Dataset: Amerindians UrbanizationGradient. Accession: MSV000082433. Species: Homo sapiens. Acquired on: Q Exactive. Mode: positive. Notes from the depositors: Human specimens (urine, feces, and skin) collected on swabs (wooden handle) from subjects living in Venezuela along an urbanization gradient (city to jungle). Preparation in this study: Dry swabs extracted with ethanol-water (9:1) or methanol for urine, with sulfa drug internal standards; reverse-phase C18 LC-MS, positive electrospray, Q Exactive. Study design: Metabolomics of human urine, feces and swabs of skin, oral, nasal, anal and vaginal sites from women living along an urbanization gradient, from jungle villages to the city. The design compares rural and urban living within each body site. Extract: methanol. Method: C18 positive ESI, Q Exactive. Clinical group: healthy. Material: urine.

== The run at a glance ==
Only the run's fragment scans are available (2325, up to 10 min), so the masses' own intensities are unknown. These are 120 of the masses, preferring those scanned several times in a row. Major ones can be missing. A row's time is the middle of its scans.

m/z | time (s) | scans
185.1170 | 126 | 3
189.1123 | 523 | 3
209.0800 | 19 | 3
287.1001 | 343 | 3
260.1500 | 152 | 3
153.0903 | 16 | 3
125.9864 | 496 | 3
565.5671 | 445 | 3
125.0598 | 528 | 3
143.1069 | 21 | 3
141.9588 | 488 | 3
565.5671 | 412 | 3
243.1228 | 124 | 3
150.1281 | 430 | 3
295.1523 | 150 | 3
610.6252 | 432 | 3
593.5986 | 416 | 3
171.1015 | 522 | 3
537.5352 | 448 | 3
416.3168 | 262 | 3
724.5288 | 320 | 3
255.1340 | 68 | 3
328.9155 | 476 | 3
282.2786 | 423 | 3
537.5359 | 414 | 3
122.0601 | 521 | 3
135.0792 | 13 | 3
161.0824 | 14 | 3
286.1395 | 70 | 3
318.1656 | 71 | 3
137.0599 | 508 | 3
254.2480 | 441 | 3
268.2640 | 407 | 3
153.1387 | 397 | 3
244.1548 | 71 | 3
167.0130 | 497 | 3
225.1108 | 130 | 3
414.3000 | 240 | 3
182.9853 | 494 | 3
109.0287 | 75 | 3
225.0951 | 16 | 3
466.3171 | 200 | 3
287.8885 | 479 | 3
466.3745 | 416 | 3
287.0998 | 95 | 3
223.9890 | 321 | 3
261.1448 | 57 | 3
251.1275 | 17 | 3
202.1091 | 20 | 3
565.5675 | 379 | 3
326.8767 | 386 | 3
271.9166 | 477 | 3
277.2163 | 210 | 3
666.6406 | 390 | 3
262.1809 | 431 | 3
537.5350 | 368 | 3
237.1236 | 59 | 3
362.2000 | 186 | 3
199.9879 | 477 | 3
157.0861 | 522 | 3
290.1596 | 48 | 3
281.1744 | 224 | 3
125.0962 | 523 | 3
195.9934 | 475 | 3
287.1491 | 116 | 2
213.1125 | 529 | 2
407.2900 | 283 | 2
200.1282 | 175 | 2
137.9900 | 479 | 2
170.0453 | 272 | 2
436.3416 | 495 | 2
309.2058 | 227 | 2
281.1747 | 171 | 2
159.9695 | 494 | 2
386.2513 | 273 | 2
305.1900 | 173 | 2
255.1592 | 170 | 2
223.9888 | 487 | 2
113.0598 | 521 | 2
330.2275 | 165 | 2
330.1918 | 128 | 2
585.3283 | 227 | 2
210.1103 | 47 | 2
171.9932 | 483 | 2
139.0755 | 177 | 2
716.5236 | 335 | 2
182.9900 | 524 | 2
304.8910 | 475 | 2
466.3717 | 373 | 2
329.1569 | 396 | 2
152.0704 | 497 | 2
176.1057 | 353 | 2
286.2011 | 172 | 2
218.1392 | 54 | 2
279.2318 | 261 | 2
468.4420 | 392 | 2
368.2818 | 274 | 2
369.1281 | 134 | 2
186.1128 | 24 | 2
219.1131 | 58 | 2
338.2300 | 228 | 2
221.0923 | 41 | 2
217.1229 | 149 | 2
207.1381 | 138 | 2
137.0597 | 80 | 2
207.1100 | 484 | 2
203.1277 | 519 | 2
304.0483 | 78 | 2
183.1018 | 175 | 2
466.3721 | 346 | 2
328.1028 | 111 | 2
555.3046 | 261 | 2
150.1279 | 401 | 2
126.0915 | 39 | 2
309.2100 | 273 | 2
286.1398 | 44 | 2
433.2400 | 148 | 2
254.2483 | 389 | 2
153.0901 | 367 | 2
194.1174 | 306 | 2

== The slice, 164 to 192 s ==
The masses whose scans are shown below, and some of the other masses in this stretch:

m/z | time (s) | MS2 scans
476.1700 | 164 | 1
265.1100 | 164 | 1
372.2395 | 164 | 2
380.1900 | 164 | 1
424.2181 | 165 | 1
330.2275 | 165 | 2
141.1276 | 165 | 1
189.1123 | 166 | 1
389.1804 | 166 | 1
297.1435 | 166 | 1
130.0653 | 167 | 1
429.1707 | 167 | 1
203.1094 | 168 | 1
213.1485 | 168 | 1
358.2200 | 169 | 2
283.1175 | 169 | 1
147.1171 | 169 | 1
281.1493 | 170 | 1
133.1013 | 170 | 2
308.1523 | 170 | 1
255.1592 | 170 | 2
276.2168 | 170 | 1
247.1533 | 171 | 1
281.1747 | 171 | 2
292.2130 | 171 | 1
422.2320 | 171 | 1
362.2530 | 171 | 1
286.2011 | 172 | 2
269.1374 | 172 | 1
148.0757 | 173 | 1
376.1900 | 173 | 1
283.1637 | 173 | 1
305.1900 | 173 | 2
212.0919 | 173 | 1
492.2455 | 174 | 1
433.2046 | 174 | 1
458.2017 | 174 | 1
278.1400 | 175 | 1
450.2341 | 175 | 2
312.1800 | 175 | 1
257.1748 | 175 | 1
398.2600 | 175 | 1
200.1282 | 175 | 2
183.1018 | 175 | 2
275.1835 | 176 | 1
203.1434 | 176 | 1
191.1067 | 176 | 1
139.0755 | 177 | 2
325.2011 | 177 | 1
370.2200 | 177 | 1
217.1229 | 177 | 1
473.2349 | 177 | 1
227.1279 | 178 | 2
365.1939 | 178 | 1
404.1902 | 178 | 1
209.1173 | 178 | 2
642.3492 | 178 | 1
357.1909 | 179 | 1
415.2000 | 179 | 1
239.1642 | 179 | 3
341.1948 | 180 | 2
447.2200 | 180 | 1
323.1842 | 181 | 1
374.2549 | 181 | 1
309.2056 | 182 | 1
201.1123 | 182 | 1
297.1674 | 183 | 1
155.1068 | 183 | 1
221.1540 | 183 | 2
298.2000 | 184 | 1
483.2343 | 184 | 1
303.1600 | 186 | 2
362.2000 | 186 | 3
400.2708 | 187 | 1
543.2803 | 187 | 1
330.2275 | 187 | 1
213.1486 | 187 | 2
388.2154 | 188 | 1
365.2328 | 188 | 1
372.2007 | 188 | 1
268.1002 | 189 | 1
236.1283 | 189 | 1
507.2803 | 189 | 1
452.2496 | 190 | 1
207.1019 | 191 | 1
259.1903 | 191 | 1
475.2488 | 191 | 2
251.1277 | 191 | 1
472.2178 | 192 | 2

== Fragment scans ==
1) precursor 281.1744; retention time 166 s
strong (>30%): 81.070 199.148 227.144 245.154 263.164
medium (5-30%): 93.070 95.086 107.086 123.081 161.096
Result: Mass differences fit H2O to 263.164, 2 H2O to 245.154, 3 H2O to 227.144. Fragments with one fitting formula: 107.086 C8H11+, 95.086 C7H11+, 93.070 C7H9+, 81.070 C6H9+. No formula scored well. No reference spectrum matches.

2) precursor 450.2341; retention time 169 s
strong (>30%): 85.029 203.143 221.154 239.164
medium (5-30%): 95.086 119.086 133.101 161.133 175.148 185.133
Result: Best ion formula, uncertain: C20H36NO10+. Confidence 0.51.
Peaks:
  239.164 = C14H23O3+
  221.154 = C14H21O2+
  203.143 = C14H19O+
  185.133 = C14H17+
  175.148 = C13H19+
  161.133 = C12H17+
  133.101 = C10H13+
  119.086 = C9H11+
  95.086 = C7H11+
  85.029 = C4H5O2+

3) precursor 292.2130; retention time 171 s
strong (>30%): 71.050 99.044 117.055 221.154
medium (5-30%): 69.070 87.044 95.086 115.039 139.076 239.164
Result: Tentatively the lipid FA 14:1;O3 (C14H26O5, [M+NH4]+). Confidence 0.71.
Peaks:
  239.164 = C14H23O3+ (loss of 2 H2O + NH3)
  221.154 = C14H21O2+
  139.076 = C8H11O2+
  117.055 = C5H9O3+ (loss of C9H21NO2)
  115.039 = C5H7O3+
  99.044 = C5H7O2+
  95.086 = C7H11+
  87.044 = C4H7O2+
  71.050 = C4H7O+
  69.070 = C5H9+

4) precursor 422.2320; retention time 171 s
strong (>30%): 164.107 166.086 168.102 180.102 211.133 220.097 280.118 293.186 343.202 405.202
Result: No formula scored well. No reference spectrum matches.

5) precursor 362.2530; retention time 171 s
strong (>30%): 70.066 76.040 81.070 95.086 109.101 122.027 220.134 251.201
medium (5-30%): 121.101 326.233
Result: Ion C18H36NO6+, likely [M+H]+ of C18H35NO6; structure open. A better scan would help confirm this. Confidence 0.92.
Possible structures for C18H35NO6 [M+H]+ (probability):
  0.15 O=C(O)CNC(=O)CCCCCCCC(O)C(O)CCCCCCO (in silico)
  0.85 not listed
Peaks:
  326.233 = C18H32NO4+ (loss of 2 H2O)
  251.201 = C16H27O2+
  121.101 = C9H13+
  109.101 = C8H13+
  95.086 = C7H11+
  81.070 = C6H9+
  76.040 = C2H6NO2+
  70.066 = C4H8N+

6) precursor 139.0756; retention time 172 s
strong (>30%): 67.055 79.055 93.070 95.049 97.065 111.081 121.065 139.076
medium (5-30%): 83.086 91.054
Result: Composition C8H11O2+; not identified further. Confidence 1.00.
Peaks:
  139.076 = C8H11O2+ (precursor)
  121.065 = C8H9O+ (loss of H2O)
  111.081 = C7H11O+ (loss of CO)
  97.065 = C6H9O+ (loss of C2H2O)
  95.049 = C6H7O+ (loss of C2H4O)
  93.070 = C7H9+ (loss of CH2O2)
  91.054 = C7H7+ (loss of CH4O2)
  83.086 = C6H11+ (loss of C2O2)
  79.055 = C6H7+ (loss of C2H4O2)
  67.055 = C5H7+ (loss of C3H4O2)

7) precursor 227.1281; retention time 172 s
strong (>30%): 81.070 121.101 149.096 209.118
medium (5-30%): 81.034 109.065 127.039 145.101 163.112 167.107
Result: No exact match. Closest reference: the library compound, CC(=O)CCCCC(=O)CCCCC(=O)O ([M+H-H2O]+ 211.1329), shifted by +15.9949 (+O). 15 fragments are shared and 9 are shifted. That gives C12H19O4+. The formula is firmer than the structure.
Peaks:
  209.118 = C12H17O3+ (loss of H2O)
  167.107 = C10H15O2+ (loss of C2H4O2)
  163.112 = C11H15O+ (loss of CH2O2 + H2O)
  149.096 = C10H13O+ (loss of C2H6O3)
  127.039 = C6H7O3+ (loss of C6H12O)
  121.101 = C9H13+ (loss of C3H6O4)
  109.065 = C7H9O+ (loss of C5H10O3)
  81.070 = C6H9+ (loss of C6H10O4)
  81.034 = C5H5O+ (loss of C7H14O3)

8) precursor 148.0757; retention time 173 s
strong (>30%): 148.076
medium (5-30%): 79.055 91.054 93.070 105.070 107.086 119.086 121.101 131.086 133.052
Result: Ion C9H10NO+, likely [M+H]+ of C9H9NO; structure open. Confidence 0.75.
Peaks:
  148.076 = C9H10NO+ (precursor)
  133.052 = C8H7NO+•
  105.070 = C8H9+ (loss of HNCO)
  93.070 = C7H9+ (loss of C2HNO)
  91.054 = C7H7+ (loss of C2H3NO)
  79.055 = C6H7+ (loss of C3H3NO)

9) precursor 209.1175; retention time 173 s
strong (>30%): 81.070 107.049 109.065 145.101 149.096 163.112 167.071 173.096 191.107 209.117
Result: Composition C12H17O3+; not identified further. Confidence 1.00.
Peaks:
  209.117 = C12H17O3+ (precursor)
  191.107 = C12H15O2+ (loss of H2O)
  173.096 = C12H13O+ (loss of 2 H2O)
  167.071 = C9H11O3+ (loss of C3H6)
  163.112 = C11H15O+ (loss of CH2O2)
  149.096 = C10H13O+ (loss of C2H4O2)
  145.101 = C11H13+ (loss of CH2O2 + H2O)
  109.065 = C7H9O+ (loss of C5H8O2)
  107.049 = C7H7O+ (loss of C5H10O2)
  81.070 = C6H9+ (loss of C6H8O3)

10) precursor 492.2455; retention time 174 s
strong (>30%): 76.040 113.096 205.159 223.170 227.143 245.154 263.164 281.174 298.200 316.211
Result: Formula candidates: C22H38NO11+ 0.55. Assuming C22H38NO11+: assigned ions: 316.211 C16H30NO5+, 298.200 C16H28NO4+, 281.174 C16H25O4+, 263.164 C16H23O3+, 245.154 C16H21O2+, 227.143 C16H19O+, 223.170 C14H23O2+, 205.159 C14H21O+, 113.096 C7H13O+. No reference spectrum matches.

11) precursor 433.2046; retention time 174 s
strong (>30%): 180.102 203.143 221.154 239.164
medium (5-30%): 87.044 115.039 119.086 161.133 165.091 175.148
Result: Best ion formula, uncertain: C20H33O10+. A better scan would help confirm this. Confidence 0.77.
Peaks:
  239.164 = C14H23O3+ (loss of C6H10O7)
  221.154 = C14H21O2+
  203.143 = C14H19O+
  175.148 = C13H19+
  165.091 = C10H13O2+
  161.133 = C12H17+
  119.086 = C9H11+
  115.039 = C5H7O3+
  87.044 = C4H7O2+

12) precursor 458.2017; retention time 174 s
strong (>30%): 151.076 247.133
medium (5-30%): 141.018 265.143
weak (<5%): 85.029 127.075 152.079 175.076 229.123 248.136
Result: Ion C21H32NO10+, likely [M+NH4]+ of C21H28O10; structure open. Confidence 1.00.
Possible structures for C21H28O10 [M+NH4]+ (probability):
  0.45 gamma-CEHC glucuronide, Cc1c(OC2OC(C(=O)O)C(O)C(O)C2O)cc2c(c1C)OC(C)(CCC(=O)O)CC2
  0.55 not listed
Peaks:
  265.143 = C15H21O4+ (loss of C6H11NO6)
  247.133 = C15H19O3+
  175.076 = C11H11O2+
  151.076 = C9H11O2+
  141.018 = C6H5O4+

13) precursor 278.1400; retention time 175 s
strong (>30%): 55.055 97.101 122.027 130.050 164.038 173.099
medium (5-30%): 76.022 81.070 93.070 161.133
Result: Ion C12H24NO4S+, likely [M+H]+ of C12H23NO4S; structure open. Confidence 0.96. Likely class: Carboxylic acids and derivatives.
Peaks:
  173.099 = C9H17OS+ (loss of C3H7NO3)
  164.038 = C5H10NO3S+ (loss of C7H14O)
  130.050 = C5H8NO3+ (loss of C7H16OS)
  122.027 = C3H8NO2S+ (loss of C9H16O2)
  97.101 = C7H13+ (loss of C5H11NO4S)
  93.070 = C7H9+
  81.070 = C6H9+ (loss of C6H15NO4S)
  76.022 = C2H6NS+
  55.055 = C4H7+

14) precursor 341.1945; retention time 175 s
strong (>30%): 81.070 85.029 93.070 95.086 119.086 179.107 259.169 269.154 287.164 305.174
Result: Ion C18H29O6+, likely [M+H]+ of C18H28O6; structure open. Confidence 0.71.
Peaks:
  305.174 = C18H25O4+ (loss of 2 H2O)
  287.164 = C18H23O3+ (loss of 3 H2O)
  269.154 = C18H21O2+
  259.169 = C17H23O2+
  179.107 = C11H15O2+ (loss of C7H14O4)
  119.086 = C9H11+
  95.086 = C7H11+
  93.070 = C7H9+
  85.029 = C4H5O2+
  81.070 = C6H9+

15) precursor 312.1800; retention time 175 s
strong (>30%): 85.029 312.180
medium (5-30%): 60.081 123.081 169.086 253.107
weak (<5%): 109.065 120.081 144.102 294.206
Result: Best ion formula, uncertain: C16H26NO5+. Confidence 0.74.
Peaks:
  312.180 = C16H26NO5+ (precursor)
  253.107 = C13H17O5+ (loss of C3H9N)
  169.086 = C9H13O3+ (loss of C7H13NO2)
  144.102 = C7H14NO2+ (loss of C9H12O3)
  123.081 = C8H11O+ (loss of C8H15NO4)
  85.029 = C4H5O2+
  60.081 = C3H10N+

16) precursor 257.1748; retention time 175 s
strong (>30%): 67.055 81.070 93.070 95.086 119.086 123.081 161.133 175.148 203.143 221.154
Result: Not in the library, but it fragments like Brassylic acid (O=C(O)CCCCCCCCCCCC(=O)O) offset by +12.0000 = +C. (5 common, 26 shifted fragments) Likely C14H24O4, observed as [M+H]+. The scaffold is a hypothesis.
Peaks:
  221.154 = C14H21O2+ (loss of 2 H2O)
  203.143 = C14H19O+ (loss of 3 H2O)
  175.148 = C13H19+
  161.133 = C12H17+
  123.081 = C8H11O+ (loss of C6H14O3)
  119.086 = C9H11+
  95.086 = C7H11+ (loss of C7H14O4)
  93.070 = C7H9+ (loss of C7H16O4)
  81.070 = C6H9+ (loss of C8H16O4)
  67.055 = C5H7+ (loss of C9H18O4)

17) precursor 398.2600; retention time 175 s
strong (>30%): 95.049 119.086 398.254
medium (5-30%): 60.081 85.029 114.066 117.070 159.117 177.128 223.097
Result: Fragments with one fitting formula: 159.117 C12H15+, 119.086 C9H11+, 117.070 C9H9+, 85.029 C4H5O2+, 60.081 C3H10N+. No formula scored well. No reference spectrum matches.

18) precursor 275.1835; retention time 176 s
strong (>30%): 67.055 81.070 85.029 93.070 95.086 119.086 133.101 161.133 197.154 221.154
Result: Ion C14H27O5+, likely [M+H]+ of C14H26O5; structure open. Confidence 0.98.
Peaks:
  221.154 = C14H21O2+ (loss of 3 H2O)
  197.154 = C12H21O2+ (loss of C2H6O3)
  161.133 = C12H17+
  133.101 = C10H13+
  119.086 = C9H11+
  95.086 = C7H11+ (loss of C7H16O5)
  93.070 = C7H9+
  85.029 = C4H5O2+ (loss of C10H22O3)
  81.070 = C6H9+ (loss of C8H18O5)
  67.055 = C5H7+

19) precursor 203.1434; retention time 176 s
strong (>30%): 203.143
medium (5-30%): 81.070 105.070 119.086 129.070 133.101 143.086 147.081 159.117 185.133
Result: Mass differences fit H2O to 185.133, C4H8 to 147.081. Fragments with one fitting formula: 159.117 C12H15+, 143.086 C11H11+, 133.101 C10H13+, 129.070 C10H9+, 119.086 C9H11+, 105.070 C8H9+, 81.070 C6H9+. No formula scored well. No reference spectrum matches.

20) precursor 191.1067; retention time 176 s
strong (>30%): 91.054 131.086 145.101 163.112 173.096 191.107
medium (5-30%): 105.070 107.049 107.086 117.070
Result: Composition C12H15O2+; not identified further. Confidence 1.00.
Peaks:
  191.107 = C12H15O2+ (precursor)
  173.096 = C12H13O+ (loss of H2O)
  163.112 = C11H15O+ (loss of CO)
  145.101 = C11H13+ (loss of CH2O2)
  131.086 = C10H11+ (loss of C2H4O2)
  117.070 = C9H9+ (loss of C3H6O2)
  107.086 = C8H11+ (loss of C4H4O2)
  107.049 = C7H7O+ (loss of C5H8O)
  105.070 = C8H9+ (loss of C4H6O2)
  91.054 = C7H7+ (loss of C5H8O2)

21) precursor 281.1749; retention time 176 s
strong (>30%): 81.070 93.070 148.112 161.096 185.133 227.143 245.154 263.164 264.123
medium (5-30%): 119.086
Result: Composition C16H25O4+; not identified further. Confidence 1.00.
Possible structures for C16H24O4 [M+H]+ (probability):
  0.10 CC1CCCC=CC2CC(O)CC2C(O)C=CC(=O)O1
  0.90 not listed
Peaks:
  263.164 = C16H23O3+ (loss of H2O)
  245.154 = C16H21O2+ (loss of 2 H2O)
  227.143 = C16H19O+ (loss of 3 H2O)
  185.133 = C14H17+
  161.096 = C11H13O+ (loss of C5H12O3)
  119.086 = C9H11+ (loss of C7H14O4)
  93.070 = C7H9+ (loss of C9H16O4)
  81.070 = C6H9+

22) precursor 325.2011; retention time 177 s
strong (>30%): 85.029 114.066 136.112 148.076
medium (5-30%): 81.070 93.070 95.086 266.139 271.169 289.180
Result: Ion C18H29O5+, likely [M+H]+ of C18H28O5; structure open. A better scan would help confirm this. Confidence 0.79.
Peaks:
  289.180 = C18H25O3+ (loss of 2 H2O)
  271.169 = C18H23O2+ (loss of 3 H2O)
  95.086 = C7H11+
  93.070 = C7H9+
  85.029 = C4H5O2+
  81.070 = C6H9+

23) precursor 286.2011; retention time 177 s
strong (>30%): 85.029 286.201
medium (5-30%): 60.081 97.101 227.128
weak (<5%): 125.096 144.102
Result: Composition C15H28NO4+; not identified further. Confidence 1.00.
Peaks:
  286.201 = C15H28NO4+ (precursor)
  227.128 = C12H19O4+ (loss of C3H9N)
  97.101 = C7H13+ (loss of C8H15NO4)
  85.029 = C4H5O2+
  60.081 = C3H10N+

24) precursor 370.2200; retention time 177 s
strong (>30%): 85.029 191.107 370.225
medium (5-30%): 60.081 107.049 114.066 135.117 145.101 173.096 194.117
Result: Tentatively the lipid CAR 12:3;O2 (C19H31NO6, [M+H]+). Confidence 0.50.
Peaks:
  370.225 = C19H32NO6+ (precursor)
  194.117 = C11H16NO2+ (loss of C8H16O4)
  191.107 = C12H15O2+ (loss of C7H17NO4)
  173.096 = C12H13O+
  145.101 = C11H13+
  135.117 = C10H15+
  107.049 = C7H7O+
  85.029 = C4H5O2+
  60.081 = C3H10N+

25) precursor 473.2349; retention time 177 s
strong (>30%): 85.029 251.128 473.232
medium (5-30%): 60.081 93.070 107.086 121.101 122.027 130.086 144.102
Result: Best ion formula, uncertain: C22H37N2O7S+. Confidence 0.78.
Possible structures for C22H36N2O7S [M+H]+ (probability):
  0.13 CCC=CCC=CC(CC(=O)OC(CC(=O)[O-])C[N+](C)(C)C)SCC(NC(C)=O)C(=O)O (in silico)
  0.87 not listed
Peaks:
  473.232 = C22H37N2O7S+ (precursor)
  251.128 = C14H19O4+
  144.102 = C7H14NO2+
  130.086 = C6H12NO2+
  122.027 = C3H8NO2S+
  121.101 = C9H13+
  107.086 = C8H11+
  93.070 = C7H9+
  85.029 = C4H5O2+
  60.081 = C3H10N+

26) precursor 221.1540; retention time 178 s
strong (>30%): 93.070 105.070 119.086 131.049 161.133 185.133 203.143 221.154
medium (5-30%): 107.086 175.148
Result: Composition C14H21O2+; not identified further. Confidence 1.00.
Peaks:
  221.154 = C14H21O2+ (precursor)
  203.143 = C14H19O+ (loss of H2O)
  185.133 = C14H17+ (loss of 2 H2O)
  175.148 = C13H19+ (loss of CH2O2)
  161.133 = C12H17+ (loss of C2H4O2)
  119.086 = C9H11+ (loss of C5H10O2)
  107.086 = C8H11+ (loss of C6H10O2)
  105.070 = C8H9+ (loss of C6H12O2)
  93.070 = C7H9+ (loss of C7H12O2)

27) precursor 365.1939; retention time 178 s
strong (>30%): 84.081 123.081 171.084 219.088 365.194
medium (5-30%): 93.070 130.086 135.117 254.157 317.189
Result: Mass differences fit CH4S to 317.189. Fragments with one fitting formula: 135.117 C10H15+, 93.070 C7H9+, 84.081 C5H10N+. Formula candidates: C16H33N2O3S2+ 0.10. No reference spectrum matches.

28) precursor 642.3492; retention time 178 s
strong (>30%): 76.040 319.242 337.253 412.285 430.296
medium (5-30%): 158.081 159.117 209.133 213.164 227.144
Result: [M+H]+ of C32H51NO12; a weak lead is CC(CCC(=O)NCC(=O)O)C1CCC2C3C(O)CC4CC(OC5OC(C(=O)O)C(O)C(O)C5O)CCC4(C)C3CC(O)C12C or something close to it. Confidence 0.52.
Possible structures for C32H51NO12 [M+H]+ (probability):
  0.13 CC(CCC(=O)NCC(=O)O)C1CCC2C3C(O)CC4CC(OC5OC(C(=O)O)C(O)C(O)C5O)CCC4(C)C3CC(O)C12C
  0.04 CC(CCC(=O)NCC(=O)O)C1CCC2C3CCC4CC(OC5OC(C(=O)O)C(O)C(O)C5O)CC(O)C4(C)C3CC(O)C12C
  0.03 CC(CCC(=O)NCC(=O)O)C1CCC2C3C(O)CC4CC(O)CCC4(C)C3CC(OC3OC(C(=O)O)C(O)C(O)C3O)C12C (in silico)
  0.80 not listed
Peaks:
  430.296 = C26H40NO4+
  412.285 = C26H38NO3+
  337.253 = C24H33O+
  319.242 = C24H31+
  227.144 = C16H19O+
  213.164 = C16H21+
  209.133 = C16H17+
  159.117 = C12H15+
  158.081 = C7H12NO3+
  76.040 = C2H6NO2+

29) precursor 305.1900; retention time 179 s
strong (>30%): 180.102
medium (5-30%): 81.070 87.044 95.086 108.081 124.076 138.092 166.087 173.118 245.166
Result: Fragments with one fitting formula: 95.086 C7H11+, 87.044 C4H7O2+, 81.070 C6H9+. No formula scored well. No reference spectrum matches.

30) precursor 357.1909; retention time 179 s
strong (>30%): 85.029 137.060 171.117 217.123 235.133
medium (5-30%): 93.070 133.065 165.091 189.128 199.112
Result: Best ion formula, uncertain: C18H29O7+. This ion alone may not settle the call. Confidence 0.80.
Peaks:
  235.133 = C14H19O3+ (loss of C4H10O4)
  189.128 = C13H17O+ (loss of C5H12O6)
  171.117 = C13H15+
  165.091 = C10H13O2+ (loss of C8H16O5)
  137.060 = C8H9O2+
  133.065 = C9H9O+
  93.070 = C7H9+
  85.029 = C4H5O2+

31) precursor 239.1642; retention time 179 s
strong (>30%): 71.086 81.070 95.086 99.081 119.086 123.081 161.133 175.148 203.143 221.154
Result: Level 3: related to FA 18:3;O, with -C4H8 (-56.0626 Da). 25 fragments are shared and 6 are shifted. Ion C14H23O3+, neutral C14H22O3. Treat the relationship as a lead only.
Peaks:
  221.154 = C14H21O2+ (loss of H2O)
  175.148 = C13H19+ (loss of CH2O2 + H2O)
  161.133 = C12H17+ (loss of C2H6O3)
  123.081 = C8H11O+ (loss of C6H12O2)
  119.086 = C9H11+ (loss of C5H12O3)
  99.081 = C6H11O+ (loss of C8H12O2)
  95.086 = C7H11+ (loss of C7H12O3)
  81.070 = C6H9+ (loss of C8H14O3)
  71.086 = C5H11+ (loss of C9H12O3)

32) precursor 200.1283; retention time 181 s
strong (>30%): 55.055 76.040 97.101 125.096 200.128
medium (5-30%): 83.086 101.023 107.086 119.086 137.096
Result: Level 3: related to *N=CC(=O)O with * = one 8:1 acyl chain, with +H2 (+2.0157 Da). (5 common, 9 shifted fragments) Likely C10H17NO3, observed as [M+H]+. The link is tentative.
Peaks:
  200.128 = C10H18NO3+ (precursor)
  125.096 = C8H13O+ (loss of C2H5NO2)
  107.086 = C8H11+ (loss of C2H7NO3)
  97.101 = C7H13+ (loss of C3H5NO3)
  83.086 = C6H11+ (loss of C4H7NO3)
  76.040 = C2H6NO2+ (loss of C8H12O)
  55.055 = C4H7+ (loss of C6H11NO3)

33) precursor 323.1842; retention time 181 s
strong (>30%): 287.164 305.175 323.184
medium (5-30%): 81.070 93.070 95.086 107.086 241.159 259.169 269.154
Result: Appears at about the same time as scan 14, and the two masses fit one molecule, C18H28O6, as [M+H]+ there and [M+H-H2O]+ here. So this ion is probably C18H27O5+.
Peaks:
  323.184 = C18H27O5+ (precursor)
  305.175 = C18H25O4+ (loss of H2O)
  287.164 = C18H23O3+ (loss of 2 H2O)
  269.154 = C18H21O2+ (loss of 3 H2O)
  259.169 = C17H23O2+ (loss of CH2O2 + H2O)
  241.159 = C17H21O+
  107.086 = C8H11+
  95.086 = C7H11+
  93.070 = C7H9+
  81.070 = C6H9+

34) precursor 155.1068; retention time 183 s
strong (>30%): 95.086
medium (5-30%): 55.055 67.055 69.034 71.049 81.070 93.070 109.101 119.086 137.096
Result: Ion C9H15O2+, likely [M+H]+ of C9H14O2; structure open. Confidence 0.80.
Possible structures for C9H14O2 [M+H]+ (probability):
  0.21 5-pent-1-enyloxolan-2-one, CCCC=CC1CCC(=O)O1
  0.79 not listed
Peaks:
  137.096 = C9H13O+ (loss of H2O)
  119.086 = C9H11+ (loss of 2 H2O)
  109.101 = C8H13+ (loss of CH2O2)
  95.086 = C7H11+ (loss of C2H4O2)
  93.070 = C7H9+ (loss of C2H6O2)
  81.070 = C6H9+ (loss of C3H6O2)
  71.049 = C4H7O+ (loss of C5H8O)
  69.034 = C4H5O+ (loss of C5H10O)
  67.055 = C5H7+ (loss of C4H8O2)
  55.055 = C4H7+ (loss of C5H8O2)

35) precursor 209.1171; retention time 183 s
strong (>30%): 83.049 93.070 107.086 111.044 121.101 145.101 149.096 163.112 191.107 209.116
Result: Composition C12H17O3+; not identified further. Confidence 1.00.
Peaks:
  209.116 = C12H17O3+ (precursor)
  191.107 = C12H15O2+ (loss of H2O)
  163.112 = C11H15O+ (loss of CH2O2)
  149.096 = C10H13O+ (loss of C2H4O2)
  145.101 = C11H13+ (loss of CH2O2 + H2O)
  121.101 = C9H13+ (loss of C3H4O3)
  111.044 = C6H7O2+ (loss of C6H10O)
  107.086 = C8H11+ (loss of C4H6O3)
  93.070 = C7H9+ (loss of C5H8O3)
  83.049 = C5H7O+ (loss of C7H10O2)

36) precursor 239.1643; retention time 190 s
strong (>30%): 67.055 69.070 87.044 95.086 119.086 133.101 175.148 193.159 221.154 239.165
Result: Composition C14H23O3+; not identified further. Confidence 1.00.
Peaks:
  239.165 = C14H23O3+ (precursor)
  221.154 = C14H21O2+ (loss of H2O)
  193.159 = C13H21O+ (loss of CH2O2)
  175.148 = C13H19+ (loss of CH2O2 + H2O)
  133.101 = C10H13+ (loss of C4H10O3)
  119.086 = C9H11+ (loss of C5H12O3)
  95.086 = C7H11+ (loss of C7H12O3)
  87.044 = C4H7O2+ (loss of C10H16O)
  69.070 = C5H9+ (loss of C9H14O3)
  67.055 = C5H7+ (loss of C9H16O3)

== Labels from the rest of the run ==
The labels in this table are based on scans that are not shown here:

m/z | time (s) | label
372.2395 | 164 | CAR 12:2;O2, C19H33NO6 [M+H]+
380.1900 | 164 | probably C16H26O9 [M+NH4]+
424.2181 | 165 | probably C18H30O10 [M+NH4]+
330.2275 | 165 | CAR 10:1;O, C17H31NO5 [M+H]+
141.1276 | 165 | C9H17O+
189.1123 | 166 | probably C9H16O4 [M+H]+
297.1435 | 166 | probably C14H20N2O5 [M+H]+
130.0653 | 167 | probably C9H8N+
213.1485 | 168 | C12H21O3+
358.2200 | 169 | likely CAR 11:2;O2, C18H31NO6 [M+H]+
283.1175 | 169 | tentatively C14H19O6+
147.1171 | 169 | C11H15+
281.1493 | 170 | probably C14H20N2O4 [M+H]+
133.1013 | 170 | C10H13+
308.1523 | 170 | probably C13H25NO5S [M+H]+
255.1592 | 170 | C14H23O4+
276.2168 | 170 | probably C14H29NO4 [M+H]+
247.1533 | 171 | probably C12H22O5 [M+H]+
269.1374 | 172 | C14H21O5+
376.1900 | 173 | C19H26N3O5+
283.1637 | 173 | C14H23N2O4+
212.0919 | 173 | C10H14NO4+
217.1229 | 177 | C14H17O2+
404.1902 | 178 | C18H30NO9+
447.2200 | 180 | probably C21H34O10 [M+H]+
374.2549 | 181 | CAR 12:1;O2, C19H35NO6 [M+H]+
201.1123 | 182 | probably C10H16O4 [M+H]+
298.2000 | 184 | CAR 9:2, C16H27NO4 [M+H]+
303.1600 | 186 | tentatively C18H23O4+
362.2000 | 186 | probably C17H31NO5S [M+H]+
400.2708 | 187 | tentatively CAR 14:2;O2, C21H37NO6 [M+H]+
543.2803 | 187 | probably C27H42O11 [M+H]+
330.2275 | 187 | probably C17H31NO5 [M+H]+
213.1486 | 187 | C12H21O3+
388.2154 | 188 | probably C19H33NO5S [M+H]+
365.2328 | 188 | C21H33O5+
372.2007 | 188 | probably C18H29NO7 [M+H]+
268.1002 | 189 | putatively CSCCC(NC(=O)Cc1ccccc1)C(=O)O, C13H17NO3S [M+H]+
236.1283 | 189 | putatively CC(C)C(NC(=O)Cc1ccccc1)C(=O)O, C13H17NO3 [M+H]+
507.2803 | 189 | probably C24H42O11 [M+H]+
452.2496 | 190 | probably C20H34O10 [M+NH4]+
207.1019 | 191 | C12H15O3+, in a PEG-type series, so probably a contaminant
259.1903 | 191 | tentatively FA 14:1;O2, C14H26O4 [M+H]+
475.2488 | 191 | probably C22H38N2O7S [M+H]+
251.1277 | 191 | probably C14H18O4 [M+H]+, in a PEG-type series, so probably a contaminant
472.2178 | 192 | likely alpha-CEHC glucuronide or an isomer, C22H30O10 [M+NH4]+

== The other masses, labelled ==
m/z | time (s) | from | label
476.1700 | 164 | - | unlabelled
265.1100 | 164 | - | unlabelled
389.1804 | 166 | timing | probably [M+H-H2O]+ of the molecule that gives 424.2181 (C18H30O10)
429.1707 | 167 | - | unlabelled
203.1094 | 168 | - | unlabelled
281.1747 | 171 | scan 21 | C16H25O4+
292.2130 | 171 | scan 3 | tentatively FA 14:1;O3, C14H26O5 [M+NH4]+
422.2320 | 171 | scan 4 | unlabelled
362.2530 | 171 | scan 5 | probably C18H35NO6 [M+H]+
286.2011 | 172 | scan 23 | C15H28NO4+
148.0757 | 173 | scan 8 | probably C9H9NO [M+H]+
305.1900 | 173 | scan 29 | unlabelled
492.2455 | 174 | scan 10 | unlabelled
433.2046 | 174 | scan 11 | tentatively C20H33O10+
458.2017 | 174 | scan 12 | probably C21H28O10 [M+NH4]+
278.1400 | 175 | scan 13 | probably C12H23NO4S [M+H]+
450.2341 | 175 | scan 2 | tentatively C20H36NO10+
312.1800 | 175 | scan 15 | tentatively C16H26NO5+
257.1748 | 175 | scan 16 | probably C14H24O4 [M+H]+
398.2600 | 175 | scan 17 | unlabelled
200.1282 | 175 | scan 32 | probably C10H17NO3 [M+H]+
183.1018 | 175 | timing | probably [M+H-NH3]+ of the molecule that gives 200.1282 (C10H17NO3)
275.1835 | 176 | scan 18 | probably C14H26O5 [M+H]+
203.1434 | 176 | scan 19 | unlabelled
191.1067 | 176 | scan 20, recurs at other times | C12H15O2+ (perhaps background, or a peak's tail)
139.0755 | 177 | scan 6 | C8H11O2+
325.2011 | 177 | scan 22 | probably C18H28O5 [M+H]+
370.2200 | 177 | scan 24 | tentatively CAR 12:3;O2, C19H31NO6 [M+H]+
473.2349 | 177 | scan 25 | tentatively C22H37N2O7S+
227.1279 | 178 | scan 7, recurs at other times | C12H19O4+ (perhaps background, or a peak's tail)
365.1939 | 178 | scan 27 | unlabelled
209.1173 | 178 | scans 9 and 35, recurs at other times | C12H17O3+ (perhaps background, or a peak's tail)
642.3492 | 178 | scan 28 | tentatively CC(CCC(=O)NCC(=O)O)C1CCC2C3C(O)CC4CC(OC5OC(C(=O)O)C(O)C(O)C5O)CCC4(C)C3CC(O)C12C or an isomer, C32H51NO12 [M+H]+
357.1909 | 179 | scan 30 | tentatively C18H29O7+
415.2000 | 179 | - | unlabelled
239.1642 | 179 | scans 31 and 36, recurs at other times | C14H23O3+ (perhaps background, or a peak's tail)
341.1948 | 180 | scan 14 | probably C18H28O6 [M+H]+
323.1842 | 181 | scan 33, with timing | probably [M+H-H2O]+ of the molecule that gives 341.1948 (C18H28O6)
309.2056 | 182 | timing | probably [2M+H]+ of the molecule that gives 155.1068 (C9H14O2)
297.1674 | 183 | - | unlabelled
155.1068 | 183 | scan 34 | probably C9H14O2 [M+H]+
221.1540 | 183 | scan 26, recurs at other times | C14H21O2+ (perhaps background, or a peak's tail)
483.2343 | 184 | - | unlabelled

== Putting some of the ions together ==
- At 165 s, 2 masses probably come from one molecule, C18H30O10: 424.2181 [M+NH4]+ and 389.1804 [M+H-H2O]+.
- At 175 s, 2 masses probably come from one molecule, C10H17NO3: 200.1282 [M+H]+ and 183.1018 [M+H-NH3]+.
- At 180 s, 2 masses probably come from one molecule, C18H28O6: 341.1948 [M+H]+ and 323.1842 [M+H-H2O]+.
- At 183 s, 2 masses probably come from one molecule, C9H14O2: 155.1068 [M+H]+ and 309.2056 [2M+H]+.